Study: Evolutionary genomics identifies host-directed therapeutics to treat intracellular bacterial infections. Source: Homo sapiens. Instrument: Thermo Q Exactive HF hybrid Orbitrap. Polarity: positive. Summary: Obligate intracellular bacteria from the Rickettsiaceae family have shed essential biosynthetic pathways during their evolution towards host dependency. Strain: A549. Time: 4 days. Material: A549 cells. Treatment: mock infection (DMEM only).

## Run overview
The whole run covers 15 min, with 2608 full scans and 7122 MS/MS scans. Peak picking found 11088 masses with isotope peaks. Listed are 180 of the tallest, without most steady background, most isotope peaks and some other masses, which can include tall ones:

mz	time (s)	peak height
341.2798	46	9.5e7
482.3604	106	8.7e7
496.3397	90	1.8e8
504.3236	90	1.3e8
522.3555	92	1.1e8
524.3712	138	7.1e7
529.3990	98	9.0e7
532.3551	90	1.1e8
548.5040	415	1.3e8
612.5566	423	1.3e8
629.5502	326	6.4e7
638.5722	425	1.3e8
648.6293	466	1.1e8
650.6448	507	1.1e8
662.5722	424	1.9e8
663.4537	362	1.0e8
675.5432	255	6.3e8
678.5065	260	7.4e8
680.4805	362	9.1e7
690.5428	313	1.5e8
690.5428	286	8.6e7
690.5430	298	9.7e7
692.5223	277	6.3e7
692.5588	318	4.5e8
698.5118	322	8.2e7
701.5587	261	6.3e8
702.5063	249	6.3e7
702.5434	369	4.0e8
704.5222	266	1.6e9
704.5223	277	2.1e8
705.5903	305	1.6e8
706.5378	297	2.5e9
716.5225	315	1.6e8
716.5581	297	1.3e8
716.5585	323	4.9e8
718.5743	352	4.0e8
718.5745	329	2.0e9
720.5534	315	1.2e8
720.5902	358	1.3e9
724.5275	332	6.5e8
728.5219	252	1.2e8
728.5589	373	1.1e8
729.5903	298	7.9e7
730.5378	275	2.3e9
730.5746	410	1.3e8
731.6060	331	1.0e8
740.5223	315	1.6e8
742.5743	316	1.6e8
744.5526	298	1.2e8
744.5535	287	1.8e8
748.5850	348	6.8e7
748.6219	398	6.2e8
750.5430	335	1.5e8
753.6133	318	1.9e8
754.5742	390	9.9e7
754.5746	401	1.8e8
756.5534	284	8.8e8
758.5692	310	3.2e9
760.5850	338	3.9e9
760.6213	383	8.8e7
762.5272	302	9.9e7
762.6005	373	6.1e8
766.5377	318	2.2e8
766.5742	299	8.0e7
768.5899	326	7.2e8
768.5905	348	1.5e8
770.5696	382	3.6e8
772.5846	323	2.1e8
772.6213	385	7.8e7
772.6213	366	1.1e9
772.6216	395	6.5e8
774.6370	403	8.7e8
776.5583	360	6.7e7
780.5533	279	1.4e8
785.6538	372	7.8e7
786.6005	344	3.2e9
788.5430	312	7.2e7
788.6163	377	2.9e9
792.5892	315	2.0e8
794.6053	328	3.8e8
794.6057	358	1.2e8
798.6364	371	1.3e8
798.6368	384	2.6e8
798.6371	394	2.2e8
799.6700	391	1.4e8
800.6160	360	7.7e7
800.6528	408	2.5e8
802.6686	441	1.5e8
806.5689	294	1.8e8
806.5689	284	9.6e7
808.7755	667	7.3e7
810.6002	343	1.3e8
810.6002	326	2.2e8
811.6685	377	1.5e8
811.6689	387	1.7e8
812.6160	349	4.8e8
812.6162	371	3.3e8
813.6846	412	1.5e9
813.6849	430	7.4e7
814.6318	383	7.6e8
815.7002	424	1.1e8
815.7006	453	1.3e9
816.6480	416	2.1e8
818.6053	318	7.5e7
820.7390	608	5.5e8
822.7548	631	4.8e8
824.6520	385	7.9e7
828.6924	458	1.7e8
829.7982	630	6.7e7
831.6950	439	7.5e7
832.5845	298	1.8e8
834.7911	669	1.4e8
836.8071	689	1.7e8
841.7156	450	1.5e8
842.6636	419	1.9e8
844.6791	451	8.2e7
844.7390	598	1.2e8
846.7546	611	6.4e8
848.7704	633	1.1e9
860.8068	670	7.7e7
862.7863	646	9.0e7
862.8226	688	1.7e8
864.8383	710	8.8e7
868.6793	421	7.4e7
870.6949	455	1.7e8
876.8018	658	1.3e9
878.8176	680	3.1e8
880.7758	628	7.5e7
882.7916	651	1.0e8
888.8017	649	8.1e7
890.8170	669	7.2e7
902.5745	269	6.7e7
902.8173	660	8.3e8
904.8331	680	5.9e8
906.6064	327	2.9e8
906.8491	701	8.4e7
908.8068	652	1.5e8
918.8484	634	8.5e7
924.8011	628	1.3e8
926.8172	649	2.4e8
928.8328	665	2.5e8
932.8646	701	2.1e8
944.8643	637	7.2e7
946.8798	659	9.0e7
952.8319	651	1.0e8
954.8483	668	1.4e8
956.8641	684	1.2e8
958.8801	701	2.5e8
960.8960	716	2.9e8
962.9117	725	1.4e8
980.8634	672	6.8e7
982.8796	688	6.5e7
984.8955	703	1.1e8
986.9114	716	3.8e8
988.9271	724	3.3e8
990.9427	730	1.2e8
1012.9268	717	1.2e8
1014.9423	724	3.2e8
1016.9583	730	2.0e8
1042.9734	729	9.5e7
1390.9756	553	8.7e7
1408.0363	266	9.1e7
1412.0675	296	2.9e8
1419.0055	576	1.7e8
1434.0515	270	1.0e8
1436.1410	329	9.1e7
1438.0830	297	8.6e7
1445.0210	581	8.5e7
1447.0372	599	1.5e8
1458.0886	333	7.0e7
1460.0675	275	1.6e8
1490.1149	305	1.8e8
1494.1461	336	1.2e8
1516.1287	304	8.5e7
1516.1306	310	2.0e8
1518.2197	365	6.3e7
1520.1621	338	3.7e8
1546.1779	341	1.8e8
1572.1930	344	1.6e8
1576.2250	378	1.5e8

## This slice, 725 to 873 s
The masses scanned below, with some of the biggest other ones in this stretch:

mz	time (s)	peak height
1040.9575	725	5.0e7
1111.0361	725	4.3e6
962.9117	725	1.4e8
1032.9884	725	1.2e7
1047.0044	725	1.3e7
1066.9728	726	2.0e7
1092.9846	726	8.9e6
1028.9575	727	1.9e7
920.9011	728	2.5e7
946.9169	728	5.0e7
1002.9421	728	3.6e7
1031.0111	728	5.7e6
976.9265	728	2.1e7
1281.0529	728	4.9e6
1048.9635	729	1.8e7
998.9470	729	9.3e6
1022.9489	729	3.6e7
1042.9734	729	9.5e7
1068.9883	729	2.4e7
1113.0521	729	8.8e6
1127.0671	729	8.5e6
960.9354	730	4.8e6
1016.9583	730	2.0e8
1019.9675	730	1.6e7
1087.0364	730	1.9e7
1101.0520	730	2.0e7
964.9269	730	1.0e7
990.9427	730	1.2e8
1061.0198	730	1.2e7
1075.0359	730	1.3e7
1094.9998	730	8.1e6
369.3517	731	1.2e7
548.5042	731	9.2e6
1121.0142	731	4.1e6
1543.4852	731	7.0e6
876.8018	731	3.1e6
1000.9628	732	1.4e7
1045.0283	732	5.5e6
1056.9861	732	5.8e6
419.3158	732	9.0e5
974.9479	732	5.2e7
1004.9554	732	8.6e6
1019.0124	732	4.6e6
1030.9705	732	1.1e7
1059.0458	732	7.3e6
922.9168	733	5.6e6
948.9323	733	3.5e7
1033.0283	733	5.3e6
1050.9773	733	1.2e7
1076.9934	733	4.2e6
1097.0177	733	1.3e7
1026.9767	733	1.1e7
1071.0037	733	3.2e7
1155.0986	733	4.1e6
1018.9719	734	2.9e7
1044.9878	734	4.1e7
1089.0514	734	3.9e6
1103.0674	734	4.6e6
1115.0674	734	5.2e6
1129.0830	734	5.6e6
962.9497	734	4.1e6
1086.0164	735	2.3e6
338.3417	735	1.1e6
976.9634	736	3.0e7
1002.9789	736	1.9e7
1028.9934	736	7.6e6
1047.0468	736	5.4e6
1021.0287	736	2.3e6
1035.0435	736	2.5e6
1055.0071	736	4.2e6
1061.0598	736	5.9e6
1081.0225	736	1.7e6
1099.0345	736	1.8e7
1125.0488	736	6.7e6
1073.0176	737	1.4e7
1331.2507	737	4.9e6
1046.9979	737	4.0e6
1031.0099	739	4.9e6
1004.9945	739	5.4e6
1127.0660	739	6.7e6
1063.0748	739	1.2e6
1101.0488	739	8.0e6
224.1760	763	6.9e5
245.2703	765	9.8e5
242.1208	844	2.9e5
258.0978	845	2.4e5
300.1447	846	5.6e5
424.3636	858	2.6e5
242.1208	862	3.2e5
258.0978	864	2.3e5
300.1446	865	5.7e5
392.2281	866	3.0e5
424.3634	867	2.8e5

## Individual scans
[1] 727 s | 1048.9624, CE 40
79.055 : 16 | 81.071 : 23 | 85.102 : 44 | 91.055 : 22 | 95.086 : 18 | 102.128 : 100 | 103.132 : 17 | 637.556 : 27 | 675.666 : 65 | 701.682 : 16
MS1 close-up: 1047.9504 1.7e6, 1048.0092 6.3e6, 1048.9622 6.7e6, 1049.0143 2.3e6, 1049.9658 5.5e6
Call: Composition C69H126NO5+; not identified further. (p = 0.93). Likely class: Glycerolipids.
Annotated peaks:
79.055: C6H7+
81.071: C6H9+
85.102: C6H13+
91.055: C7H7+
95.086: C7H11+
701.682: C47H89O3+

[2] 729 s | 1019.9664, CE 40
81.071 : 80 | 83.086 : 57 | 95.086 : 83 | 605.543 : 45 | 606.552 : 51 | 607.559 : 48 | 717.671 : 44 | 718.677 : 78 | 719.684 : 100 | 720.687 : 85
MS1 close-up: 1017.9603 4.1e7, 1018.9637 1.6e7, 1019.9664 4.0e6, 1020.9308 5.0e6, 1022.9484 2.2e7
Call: Composition C64H127N2O6+; not identified further. Another ion of the same compound would help confirm this. (p = 0.90).
Annotated peaks:
81.071: C6H9+
83.086: C6H11+
95.086: C7H11+
605.543: C38H71NO4+•
718.677: C46H88NO4+

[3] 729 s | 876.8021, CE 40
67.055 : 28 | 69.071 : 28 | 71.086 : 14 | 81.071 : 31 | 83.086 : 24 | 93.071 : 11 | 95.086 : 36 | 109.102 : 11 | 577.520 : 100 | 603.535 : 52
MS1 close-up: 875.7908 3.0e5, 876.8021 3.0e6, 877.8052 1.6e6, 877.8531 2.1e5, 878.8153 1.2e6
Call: [M+NH4]+ of TG 52:2, C55H102O6 (rule-based lipid annotation). Sum composition; the individual chains are not resolved.
Annotated peaks:
67.055: C5H7+
69.071: C5H9+
71.086: C5H11+
81.071: C6H9+
83.086: C6H11+
93.071: C7H9+
95.086: C7H11+
109.102: C8H13+

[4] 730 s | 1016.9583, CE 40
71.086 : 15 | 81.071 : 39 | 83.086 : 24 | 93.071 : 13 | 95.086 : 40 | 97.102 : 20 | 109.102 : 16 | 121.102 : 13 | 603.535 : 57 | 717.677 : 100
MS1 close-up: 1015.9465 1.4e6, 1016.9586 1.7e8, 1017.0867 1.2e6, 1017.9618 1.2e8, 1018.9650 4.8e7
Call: triacylglycerol; TG 62:2; C65H122O6; [M+NH4]+. Only the total of carbons and double bonds is known.
Annotated peaks:
71.086: C5H11+
81.071: C6H9+
83.086: C6H11+
93.071: C7H9+
95.086: C7H11+
97.102: C7H13+
109.102: C8H13+
121.102: C9H13+

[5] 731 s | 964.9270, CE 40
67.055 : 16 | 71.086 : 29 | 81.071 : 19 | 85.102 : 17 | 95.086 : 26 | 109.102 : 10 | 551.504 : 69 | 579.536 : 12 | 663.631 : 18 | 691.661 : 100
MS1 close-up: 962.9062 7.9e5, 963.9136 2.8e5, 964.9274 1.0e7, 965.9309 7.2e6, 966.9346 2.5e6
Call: Lipid: TG 58:0 (C61H118O6, [M+NH4]+).
Annotated peaks:
67.055: C5H7+
71.086: C5H11+
81.071: C6H9+
85.102: C6H13+
95.086: C7H11+
109.102: C8H13+
663.631: C43H83O4+

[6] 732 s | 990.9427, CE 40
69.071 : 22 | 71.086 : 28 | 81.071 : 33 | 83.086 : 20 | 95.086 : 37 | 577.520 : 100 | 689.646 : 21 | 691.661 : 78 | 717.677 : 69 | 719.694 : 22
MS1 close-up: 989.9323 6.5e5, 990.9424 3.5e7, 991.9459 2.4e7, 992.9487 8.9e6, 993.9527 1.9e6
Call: Level 3: TG 60:1 | C63H120O6 | [M+NH4]+.
Annotated peaks:
69.071: C5H9+
71.086: C5H11+
81.071: C6H9+
83.086: C6H11+
95.086: C7H11+
719.694: C47H91O4+

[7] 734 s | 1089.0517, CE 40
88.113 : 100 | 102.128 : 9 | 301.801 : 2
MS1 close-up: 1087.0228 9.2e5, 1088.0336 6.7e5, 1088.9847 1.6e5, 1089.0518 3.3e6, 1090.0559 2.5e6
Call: Best ion formula, uncertain: C70H138NO6+. (p = 0.53)

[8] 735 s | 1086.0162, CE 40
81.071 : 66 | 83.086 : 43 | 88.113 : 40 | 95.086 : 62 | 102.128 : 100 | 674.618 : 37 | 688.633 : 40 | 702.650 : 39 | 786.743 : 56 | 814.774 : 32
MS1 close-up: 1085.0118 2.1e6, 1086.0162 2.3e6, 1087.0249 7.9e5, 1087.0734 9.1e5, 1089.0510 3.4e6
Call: Composition C69H133N2O6+; not identified further. Another ion of the same compound would help confirm this. (p = 0.91).
Annotated peaks:
81.071: C6H9+
83.086: C6H11+
88.113: C5H14N+
95.086: C7H11+
102.128: C6H16N+

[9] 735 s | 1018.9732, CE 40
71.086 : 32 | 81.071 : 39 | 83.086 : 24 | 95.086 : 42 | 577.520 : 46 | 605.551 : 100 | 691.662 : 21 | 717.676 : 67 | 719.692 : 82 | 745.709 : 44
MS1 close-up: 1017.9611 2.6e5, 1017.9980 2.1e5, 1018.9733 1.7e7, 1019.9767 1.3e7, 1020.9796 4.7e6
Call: Composition C65H128NO6+; not identified further.

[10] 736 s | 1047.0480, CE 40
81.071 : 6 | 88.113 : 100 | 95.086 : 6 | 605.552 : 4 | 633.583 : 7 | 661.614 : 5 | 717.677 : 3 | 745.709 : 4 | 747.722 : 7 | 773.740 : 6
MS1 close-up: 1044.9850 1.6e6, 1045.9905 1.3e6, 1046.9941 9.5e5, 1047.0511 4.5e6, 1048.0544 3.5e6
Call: By mass alone: 95.086 C7H11+, 88.113 C5H14N+, 81.071 C6H9+.

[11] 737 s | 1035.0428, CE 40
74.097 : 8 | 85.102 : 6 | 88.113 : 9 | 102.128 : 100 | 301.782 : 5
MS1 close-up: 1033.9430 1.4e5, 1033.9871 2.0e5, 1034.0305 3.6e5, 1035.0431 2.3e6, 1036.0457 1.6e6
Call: By mass alone: 102.128 C6H16N+, 88.113 C5H14N+, 85.102 C6H13+, 74.097 C4H12N+.

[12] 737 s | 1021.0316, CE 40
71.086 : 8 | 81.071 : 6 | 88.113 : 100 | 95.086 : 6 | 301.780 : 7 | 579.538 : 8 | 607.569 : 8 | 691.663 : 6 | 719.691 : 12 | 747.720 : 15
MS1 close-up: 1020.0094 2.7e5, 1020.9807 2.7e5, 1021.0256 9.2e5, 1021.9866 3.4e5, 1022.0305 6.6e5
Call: By mass alone: 95.086 C7H11+, 88.113 C5H14N+, 81.071 C6H9+, 71.086 C5H11+.

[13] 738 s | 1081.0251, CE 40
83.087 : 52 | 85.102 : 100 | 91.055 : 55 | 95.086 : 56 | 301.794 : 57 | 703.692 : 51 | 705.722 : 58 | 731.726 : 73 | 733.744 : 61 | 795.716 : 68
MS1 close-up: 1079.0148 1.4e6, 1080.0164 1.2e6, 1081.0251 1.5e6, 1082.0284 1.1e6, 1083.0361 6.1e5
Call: Best ion formula, uncertain: C71H134NO5+. Another ion of the same compound would help confirm this. (p = 0.80).
Annotated peaks:
83.087: C6H11+
85.102: C6H13+
91.055: C7H7+
95.086: C7H11+
795.716: C52H93NO4+•

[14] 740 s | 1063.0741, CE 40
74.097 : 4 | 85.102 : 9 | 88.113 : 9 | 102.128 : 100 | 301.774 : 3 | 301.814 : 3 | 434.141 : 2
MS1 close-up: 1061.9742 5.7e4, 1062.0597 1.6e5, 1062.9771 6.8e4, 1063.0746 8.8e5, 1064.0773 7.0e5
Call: Best ion formula, uncertain: C69H140NO5+. (p = 0.51).
Annotated peaks:
85.102: C6H13+

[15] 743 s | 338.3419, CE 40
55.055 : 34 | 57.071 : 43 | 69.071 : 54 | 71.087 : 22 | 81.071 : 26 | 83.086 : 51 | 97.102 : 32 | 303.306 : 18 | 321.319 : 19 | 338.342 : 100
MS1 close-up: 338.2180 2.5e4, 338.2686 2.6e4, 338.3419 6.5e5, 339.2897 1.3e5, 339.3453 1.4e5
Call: Composition C22H44NO+; not identified further. (p = 1.00).
Annotated peaks:
55.055: C4H7+
57.071: C4H9+
69.071: C5H9+
71.087: C5H11+
81.071: C6H9+
83.086: C6H11+
97.102: C7H13+
303.306: C22H39+
338.342: C22H44NO+ precursor

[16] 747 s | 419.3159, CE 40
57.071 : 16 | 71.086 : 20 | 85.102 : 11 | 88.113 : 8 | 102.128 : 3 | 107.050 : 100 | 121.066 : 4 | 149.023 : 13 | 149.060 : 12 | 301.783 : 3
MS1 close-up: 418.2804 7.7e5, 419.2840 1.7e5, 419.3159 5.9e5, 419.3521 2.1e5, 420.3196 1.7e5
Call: Ion C26H43O4+, likely [M+H]+ of C26H42O4; structure open. (p = 0.96).
Annotated peaks:
57.071: C4H9+
71.086: C5H11+
85.102: C6H13+
107.050: C7H7O+
121.066: C8H9O+
149.023: C8H5O3+
149.060: C9H9O2+

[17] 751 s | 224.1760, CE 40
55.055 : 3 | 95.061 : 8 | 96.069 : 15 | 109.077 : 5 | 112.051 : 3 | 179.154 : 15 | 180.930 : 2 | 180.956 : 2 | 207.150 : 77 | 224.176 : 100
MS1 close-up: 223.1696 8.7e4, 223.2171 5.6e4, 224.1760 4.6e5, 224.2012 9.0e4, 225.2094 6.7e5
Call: Composition C12H22N3O+; not identified further. (p = 0.96).
Annotated peaks:
95.061: C5H7N2+
109.077: C6H9N2+
207.150: C12H19N2O+
224.176: C12H22N3O+ precursor

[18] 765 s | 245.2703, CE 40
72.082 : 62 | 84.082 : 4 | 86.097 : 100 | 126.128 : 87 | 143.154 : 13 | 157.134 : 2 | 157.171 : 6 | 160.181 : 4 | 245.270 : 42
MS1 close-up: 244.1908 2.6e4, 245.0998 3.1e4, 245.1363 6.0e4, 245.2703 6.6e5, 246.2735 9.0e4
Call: Ion C13H33N4+, likely [M+H]+ of C13H32N4; structure open. (p = 0.97). Likely class: Organonitrogen compounds.
Structure candidates for C13H32N4 [M+H]+, most likely first:
NCCCCCNCCCCNCCCCN (in silico) 0.09
CNCCCCNCCCCNCCCCN (in silico) 0.04
something else 0.87
Annotated peaks:
72.082: C4H10N+
84.082: C5H10N+
86.097: C5H12N+
126.128: C8H16N+
143.154: C8H19N2+
157.171: C9H21N2+
245.270: C13H33N4+ precursor

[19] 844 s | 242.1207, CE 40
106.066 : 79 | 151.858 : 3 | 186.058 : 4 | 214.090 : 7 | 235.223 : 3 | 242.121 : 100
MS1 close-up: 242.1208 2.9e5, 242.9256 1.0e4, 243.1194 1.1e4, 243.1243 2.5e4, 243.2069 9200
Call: Ion C12H20NO2S+, likely [M+H]+ of C12H19NO2S; structure open. A better scan would help confirm this. (p = 0.71).
Annotated peaks:
106.066: C7H8N+
214.090: C10H16NO2S+
242.121: C12H20NO2S+ precursor

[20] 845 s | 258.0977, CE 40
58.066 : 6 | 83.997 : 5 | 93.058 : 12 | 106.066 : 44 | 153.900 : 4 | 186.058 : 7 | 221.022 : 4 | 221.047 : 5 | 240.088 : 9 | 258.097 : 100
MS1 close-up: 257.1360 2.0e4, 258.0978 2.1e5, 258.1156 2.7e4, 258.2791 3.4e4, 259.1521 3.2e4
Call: Losses from the precursor: H2O to 240.088. Formula candidates: C11H16NO6+ 0.84. If right, neutral C11H15NO6, [M+H]+. If C11H16NO6+: assigned ions: 240.088 C11H14NO5+, 106.066 C7H8N+, 58.066 C3H8N+.

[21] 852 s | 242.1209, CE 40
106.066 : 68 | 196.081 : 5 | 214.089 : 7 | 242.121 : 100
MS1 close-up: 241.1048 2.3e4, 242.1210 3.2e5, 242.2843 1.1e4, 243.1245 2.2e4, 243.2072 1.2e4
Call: Ion C12H20NO2S+, likely [M+H]+ of C12H19NO2S; structure open. A better scan would help confirm this. (p = 0.73).
Annotated peaks:
106.066: C7H8N+
196.081: C10H14NOS+
242.121: C12H20NO2S+ precursor

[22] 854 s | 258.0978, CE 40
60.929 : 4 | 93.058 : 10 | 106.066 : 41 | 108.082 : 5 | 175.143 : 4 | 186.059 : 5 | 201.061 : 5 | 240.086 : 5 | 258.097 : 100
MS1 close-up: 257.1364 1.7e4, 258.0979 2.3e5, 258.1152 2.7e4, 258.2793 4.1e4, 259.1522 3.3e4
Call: Formula candidates: C11H16NO6+ 0.57. If right, neutral C11H15NO6, [M+H]+. If C11H16NO6+: fragment formulas: 108.082 C7H10N+, 106.066 C7H8N+.

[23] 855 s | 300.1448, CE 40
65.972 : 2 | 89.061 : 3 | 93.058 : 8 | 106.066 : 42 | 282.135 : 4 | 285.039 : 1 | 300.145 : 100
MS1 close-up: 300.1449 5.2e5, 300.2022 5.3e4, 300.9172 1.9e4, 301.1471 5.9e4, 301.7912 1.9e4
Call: Formula candidates: C14H22NO6+ 0.88. If right, neutral C14H21NO6, [M+H]+. If C14H22NO6+: fragment formulas: 282.135 C14H20NO5+, 106.066 C7H8N+, 89.061 C4H9O2+.

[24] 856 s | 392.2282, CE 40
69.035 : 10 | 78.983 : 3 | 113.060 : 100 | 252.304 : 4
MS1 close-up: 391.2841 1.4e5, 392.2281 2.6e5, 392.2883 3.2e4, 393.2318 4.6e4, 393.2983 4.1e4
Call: Best ion formula, uncertain: C18H34NO8+. (p = 0.89).
Structure candidates for C18H30O8 [M+NH4]+, most likely first:
C=C(C)C(=O)OCCOCCOCCOCCOCCOC(=O)C(=C)C 0.37
C=C(C)C(=O)OCCOC(C)OCCOC(C)OCCOC(=O)C(=C)C 0.03
something else 0.60
Annotated peaks:
69.035: C4H5O+
113.060: C6H9O2+

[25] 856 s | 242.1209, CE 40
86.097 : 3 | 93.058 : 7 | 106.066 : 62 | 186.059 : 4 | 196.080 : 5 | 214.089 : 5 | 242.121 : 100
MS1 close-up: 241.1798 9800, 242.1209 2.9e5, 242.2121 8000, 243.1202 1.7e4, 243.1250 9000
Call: Ion C12H20NO2S+, likely [M+H]+ of C12H19NO2S; structure open. A better scan would help confirm this. (p = 0.73).
Annotated peaks:
86.097: C5H12N+
93.058: C6H7N+•
106.066: C7H8N+
186.059: C8H12NO2S+
196.080: C10H14NOS+
242.121: C12H20NO2S+ precursor

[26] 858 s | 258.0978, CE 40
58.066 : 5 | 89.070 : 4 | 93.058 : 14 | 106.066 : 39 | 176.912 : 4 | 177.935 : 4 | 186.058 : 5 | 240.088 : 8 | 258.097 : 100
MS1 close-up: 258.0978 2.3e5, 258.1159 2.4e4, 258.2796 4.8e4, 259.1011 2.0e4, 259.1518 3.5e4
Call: Losses from the precursor: H2O to 240.088. Formula candidates: C11H16NO6+ 0.79. If right, neutral C11H15NO6, [M+H]+. If C11H16NO6+: fragment formulas: 240.088 C11H14NO5+, 106.066 C7H8N+, 58.066 C3H8N+.

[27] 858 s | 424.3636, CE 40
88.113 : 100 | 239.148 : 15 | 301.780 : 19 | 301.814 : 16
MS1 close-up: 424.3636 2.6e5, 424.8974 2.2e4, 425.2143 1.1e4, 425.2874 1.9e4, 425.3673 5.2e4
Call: Composition C22H50NO6+; not identified further. (p = 0.92) Likely class: Organooxygen compounds. A better scan would help confirm this.

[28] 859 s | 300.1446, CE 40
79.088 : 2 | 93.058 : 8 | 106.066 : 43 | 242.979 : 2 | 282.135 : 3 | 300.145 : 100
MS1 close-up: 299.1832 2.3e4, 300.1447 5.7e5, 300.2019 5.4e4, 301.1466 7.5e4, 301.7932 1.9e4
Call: Formula candidates: C14H22NO6+ 0.90. If right, neutral C14H21NO6, [M+H]+. If C14H22NO6+: peaks explained: 282.135 C14H20NO5+, 106.066 C7H8N+.

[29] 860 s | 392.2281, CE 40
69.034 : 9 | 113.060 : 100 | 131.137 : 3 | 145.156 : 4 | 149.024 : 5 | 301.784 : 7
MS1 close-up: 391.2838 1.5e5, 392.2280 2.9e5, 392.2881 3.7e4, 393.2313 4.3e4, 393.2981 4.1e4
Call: Tentatively C=C(C)C(=O)OCCOCCOCCOCCOCCOC(=O)C(=C)C or a related isomer (C18H30O8, [M+NH4]+). (p = 0.52).
Structure candidates for C18H30O8 [M+NH4]+, most likely first:
C=C(C)C(=O)OCCOCCOCCOCCOCCOC(=O)C(=C)C 0.37
something else 0.63
Annotated peaks:
69.034: C4H5O+
113.060: C6H9O2+
149.024: C8H5O3+

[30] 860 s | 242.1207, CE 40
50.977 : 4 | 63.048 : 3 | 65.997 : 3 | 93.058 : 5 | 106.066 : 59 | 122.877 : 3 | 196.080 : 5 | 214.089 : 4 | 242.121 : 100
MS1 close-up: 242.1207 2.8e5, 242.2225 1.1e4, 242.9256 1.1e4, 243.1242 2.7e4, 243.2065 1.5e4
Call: Best ion formula, uncertain: C12H20NO2S+. A better scan would help confirm this. (p = 0.84).
Annotated peaks:
106.066: C7H8N+
196.080: C10H14NOS+
242.121: C12H20NO2S+ precursor

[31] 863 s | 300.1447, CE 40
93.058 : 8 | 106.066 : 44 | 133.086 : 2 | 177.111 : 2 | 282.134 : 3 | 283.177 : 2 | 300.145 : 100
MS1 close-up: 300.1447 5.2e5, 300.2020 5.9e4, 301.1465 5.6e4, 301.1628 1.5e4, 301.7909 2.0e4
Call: Formula candidates: C14H22NO6+ 0.84. If right, neutral C14H21NO6, [M+H]+. If C14H22NO6+: fragments: 282.134 C14H20NO5+, 133.086 C6H13O3+, 106.066 C7H8N+.

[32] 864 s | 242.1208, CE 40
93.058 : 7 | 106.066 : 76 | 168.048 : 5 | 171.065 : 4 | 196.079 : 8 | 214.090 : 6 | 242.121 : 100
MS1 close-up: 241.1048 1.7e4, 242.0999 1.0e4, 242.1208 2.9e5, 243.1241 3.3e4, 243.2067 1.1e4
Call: Best ion formula, uncertain: C12H20NO2S+. A better scan would help confirm this. (p = 0.81).
Annotated peaks:
106.066: C7H8N+
168.048: C8H10NOS+
214.090: C10H16NO2S+
242.121: C12H20NO2S+ precursor

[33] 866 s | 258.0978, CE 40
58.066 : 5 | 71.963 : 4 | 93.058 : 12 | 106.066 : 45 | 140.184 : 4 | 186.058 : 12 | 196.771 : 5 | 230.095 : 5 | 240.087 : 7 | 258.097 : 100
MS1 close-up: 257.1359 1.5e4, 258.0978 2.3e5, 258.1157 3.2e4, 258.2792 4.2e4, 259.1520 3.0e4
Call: Losses from the precursor: H2O to 240.087. Formula candidates: C11H16NO6+ 0.81. If right, neutral C11H15NO6, [M+H]+. If C11H16NO6+: fragments: 240.087 C11H14NO5+, 106.066 C7H8N+, 58.066 C3H8N+.

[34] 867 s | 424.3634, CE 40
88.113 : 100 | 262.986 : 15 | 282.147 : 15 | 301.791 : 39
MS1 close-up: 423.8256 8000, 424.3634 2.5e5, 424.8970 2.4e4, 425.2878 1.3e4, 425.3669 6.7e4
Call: Best ion formula, uncertain: C22H50NO6+. (p = 0.87) Likely class: Organooxygen compounds. A better scan would help confirm this.

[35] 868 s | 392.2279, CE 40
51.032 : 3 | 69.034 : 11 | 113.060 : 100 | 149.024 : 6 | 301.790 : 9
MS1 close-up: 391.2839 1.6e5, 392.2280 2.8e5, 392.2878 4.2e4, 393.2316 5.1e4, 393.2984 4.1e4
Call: Tentatively C=C(C)C(=O)OCCOCCOCCOCCOCCOC(=O)C(=C)C or a related isomer (C18H30O8, [M+NH4]+). (p = 0.52).
Structure candidates for C18H30O8 [M+NH4]+, most likely first:
C=C(C)C(=O)OCCOCCOCCOCCOCCOC(=O)C(=C)C 0.37
something else 0.63
Annotated peaks:
69.034: C4H5O+
113.060: C6H9O2+
149.024: C8H5O3+

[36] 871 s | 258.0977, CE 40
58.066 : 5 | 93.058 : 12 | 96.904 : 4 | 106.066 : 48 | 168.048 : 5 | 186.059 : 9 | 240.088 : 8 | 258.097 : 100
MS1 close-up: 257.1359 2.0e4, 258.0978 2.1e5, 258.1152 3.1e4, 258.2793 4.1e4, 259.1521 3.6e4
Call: Losses from the precursor: H2O to 240.088. Formula candidates: C11H16NO6+ 0.85. If right, neutral C11H15NO6, [M+H]+. If C11H16NO6+: assigned product ions: 240.088 C11H14NO5+, 106.066 C7H8N+, 58.066 C3H8N+.

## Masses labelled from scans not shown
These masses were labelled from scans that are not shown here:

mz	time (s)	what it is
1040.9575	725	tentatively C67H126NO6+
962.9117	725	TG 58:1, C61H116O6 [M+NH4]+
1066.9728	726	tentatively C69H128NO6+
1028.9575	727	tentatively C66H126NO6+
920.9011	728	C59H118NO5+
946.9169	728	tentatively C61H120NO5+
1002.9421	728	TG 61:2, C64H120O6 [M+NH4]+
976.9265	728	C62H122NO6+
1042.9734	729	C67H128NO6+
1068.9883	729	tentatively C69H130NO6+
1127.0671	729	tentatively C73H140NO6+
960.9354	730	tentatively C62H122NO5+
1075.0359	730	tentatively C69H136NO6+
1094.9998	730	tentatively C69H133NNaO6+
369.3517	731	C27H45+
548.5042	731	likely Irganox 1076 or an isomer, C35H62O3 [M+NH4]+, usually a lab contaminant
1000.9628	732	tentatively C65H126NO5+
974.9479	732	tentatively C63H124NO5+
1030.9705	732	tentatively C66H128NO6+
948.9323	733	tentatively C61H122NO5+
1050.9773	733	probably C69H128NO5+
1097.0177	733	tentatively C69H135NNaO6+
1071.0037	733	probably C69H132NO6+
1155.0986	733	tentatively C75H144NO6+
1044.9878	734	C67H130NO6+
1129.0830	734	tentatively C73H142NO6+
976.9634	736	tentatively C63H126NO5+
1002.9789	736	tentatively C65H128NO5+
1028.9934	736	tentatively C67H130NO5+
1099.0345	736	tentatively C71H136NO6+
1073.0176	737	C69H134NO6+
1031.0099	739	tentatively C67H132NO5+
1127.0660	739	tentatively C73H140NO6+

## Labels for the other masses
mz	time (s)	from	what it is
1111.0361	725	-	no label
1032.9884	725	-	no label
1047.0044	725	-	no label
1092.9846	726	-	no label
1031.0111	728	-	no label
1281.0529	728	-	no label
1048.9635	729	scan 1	C69H126NO5+
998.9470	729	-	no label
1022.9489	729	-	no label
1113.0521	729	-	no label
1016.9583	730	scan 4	TG 62:2, C65H122O6 [M+NH4]+
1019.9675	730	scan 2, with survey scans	probably an isotope peak of 1016.9583, and not the ion that its scan alone suggests
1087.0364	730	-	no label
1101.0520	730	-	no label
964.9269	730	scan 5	TG 58:0, C61H118O6 [M+NH4]+
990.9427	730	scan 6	TG 60:1, C63H120O6 [M+NH4]+
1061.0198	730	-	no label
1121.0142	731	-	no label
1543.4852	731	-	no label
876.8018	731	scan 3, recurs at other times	TG 52:2, C55H102O6 [M+NH4]+ (perhaps background, or a peak's tail)
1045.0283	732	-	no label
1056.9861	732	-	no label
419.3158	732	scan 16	probably C26H42O4 [M+H]+
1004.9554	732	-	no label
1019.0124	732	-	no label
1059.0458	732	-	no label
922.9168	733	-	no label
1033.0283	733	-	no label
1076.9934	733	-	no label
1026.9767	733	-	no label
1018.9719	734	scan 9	probably C65H128NO6+
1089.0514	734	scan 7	tentatively C70H138NO6+
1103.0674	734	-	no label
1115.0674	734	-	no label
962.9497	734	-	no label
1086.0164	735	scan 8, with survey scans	probably an isotope peak of 1085.0149, and not the ion that its scan alone suggests
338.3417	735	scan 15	C22H44NO+
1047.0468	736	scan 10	no label
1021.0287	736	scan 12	no label
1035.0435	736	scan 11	no label
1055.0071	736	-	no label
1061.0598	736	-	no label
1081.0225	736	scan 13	tentatively C71H134NO5+
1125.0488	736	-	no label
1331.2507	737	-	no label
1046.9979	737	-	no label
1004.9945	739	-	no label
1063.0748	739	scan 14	tentatively C69H140NO5+
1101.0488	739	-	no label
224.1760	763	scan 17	C12H22N3O+
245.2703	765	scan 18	probably C13H32N4 [M+H]+
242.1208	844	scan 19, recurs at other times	probably C12H19NO2S [M+H]+ (perhaps background, or a peak's tail)
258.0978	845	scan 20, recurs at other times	no label (perhaps background, or a peak's tail)
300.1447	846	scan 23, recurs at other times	no label (perhaps background, or a peak's tail)
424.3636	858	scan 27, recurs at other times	probably C22H50NO6+ (perhaps background, or a peak's tail)
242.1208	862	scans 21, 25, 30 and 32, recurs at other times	probably C12H19NO2S [M+H]+ (perhaps background, or a peak's tail)
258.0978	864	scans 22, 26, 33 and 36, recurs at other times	no label (perhaps background, or a peak's tail)
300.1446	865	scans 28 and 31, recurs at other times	no label (perhaps background, or a peak's tail)
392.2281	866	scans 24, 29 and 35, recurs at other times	tentatively C=C(C)C(=O)OCCOCCOCCOCCOCCOC(=O)C(=C)C or an isomer, C18H30O8 [M+NH4]+, usually a lab contaminant (perhaps background, or a peak's tail)
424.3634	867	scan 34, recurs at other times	tentatively C22H50NO6+ (perhaps background, or a peak's tail)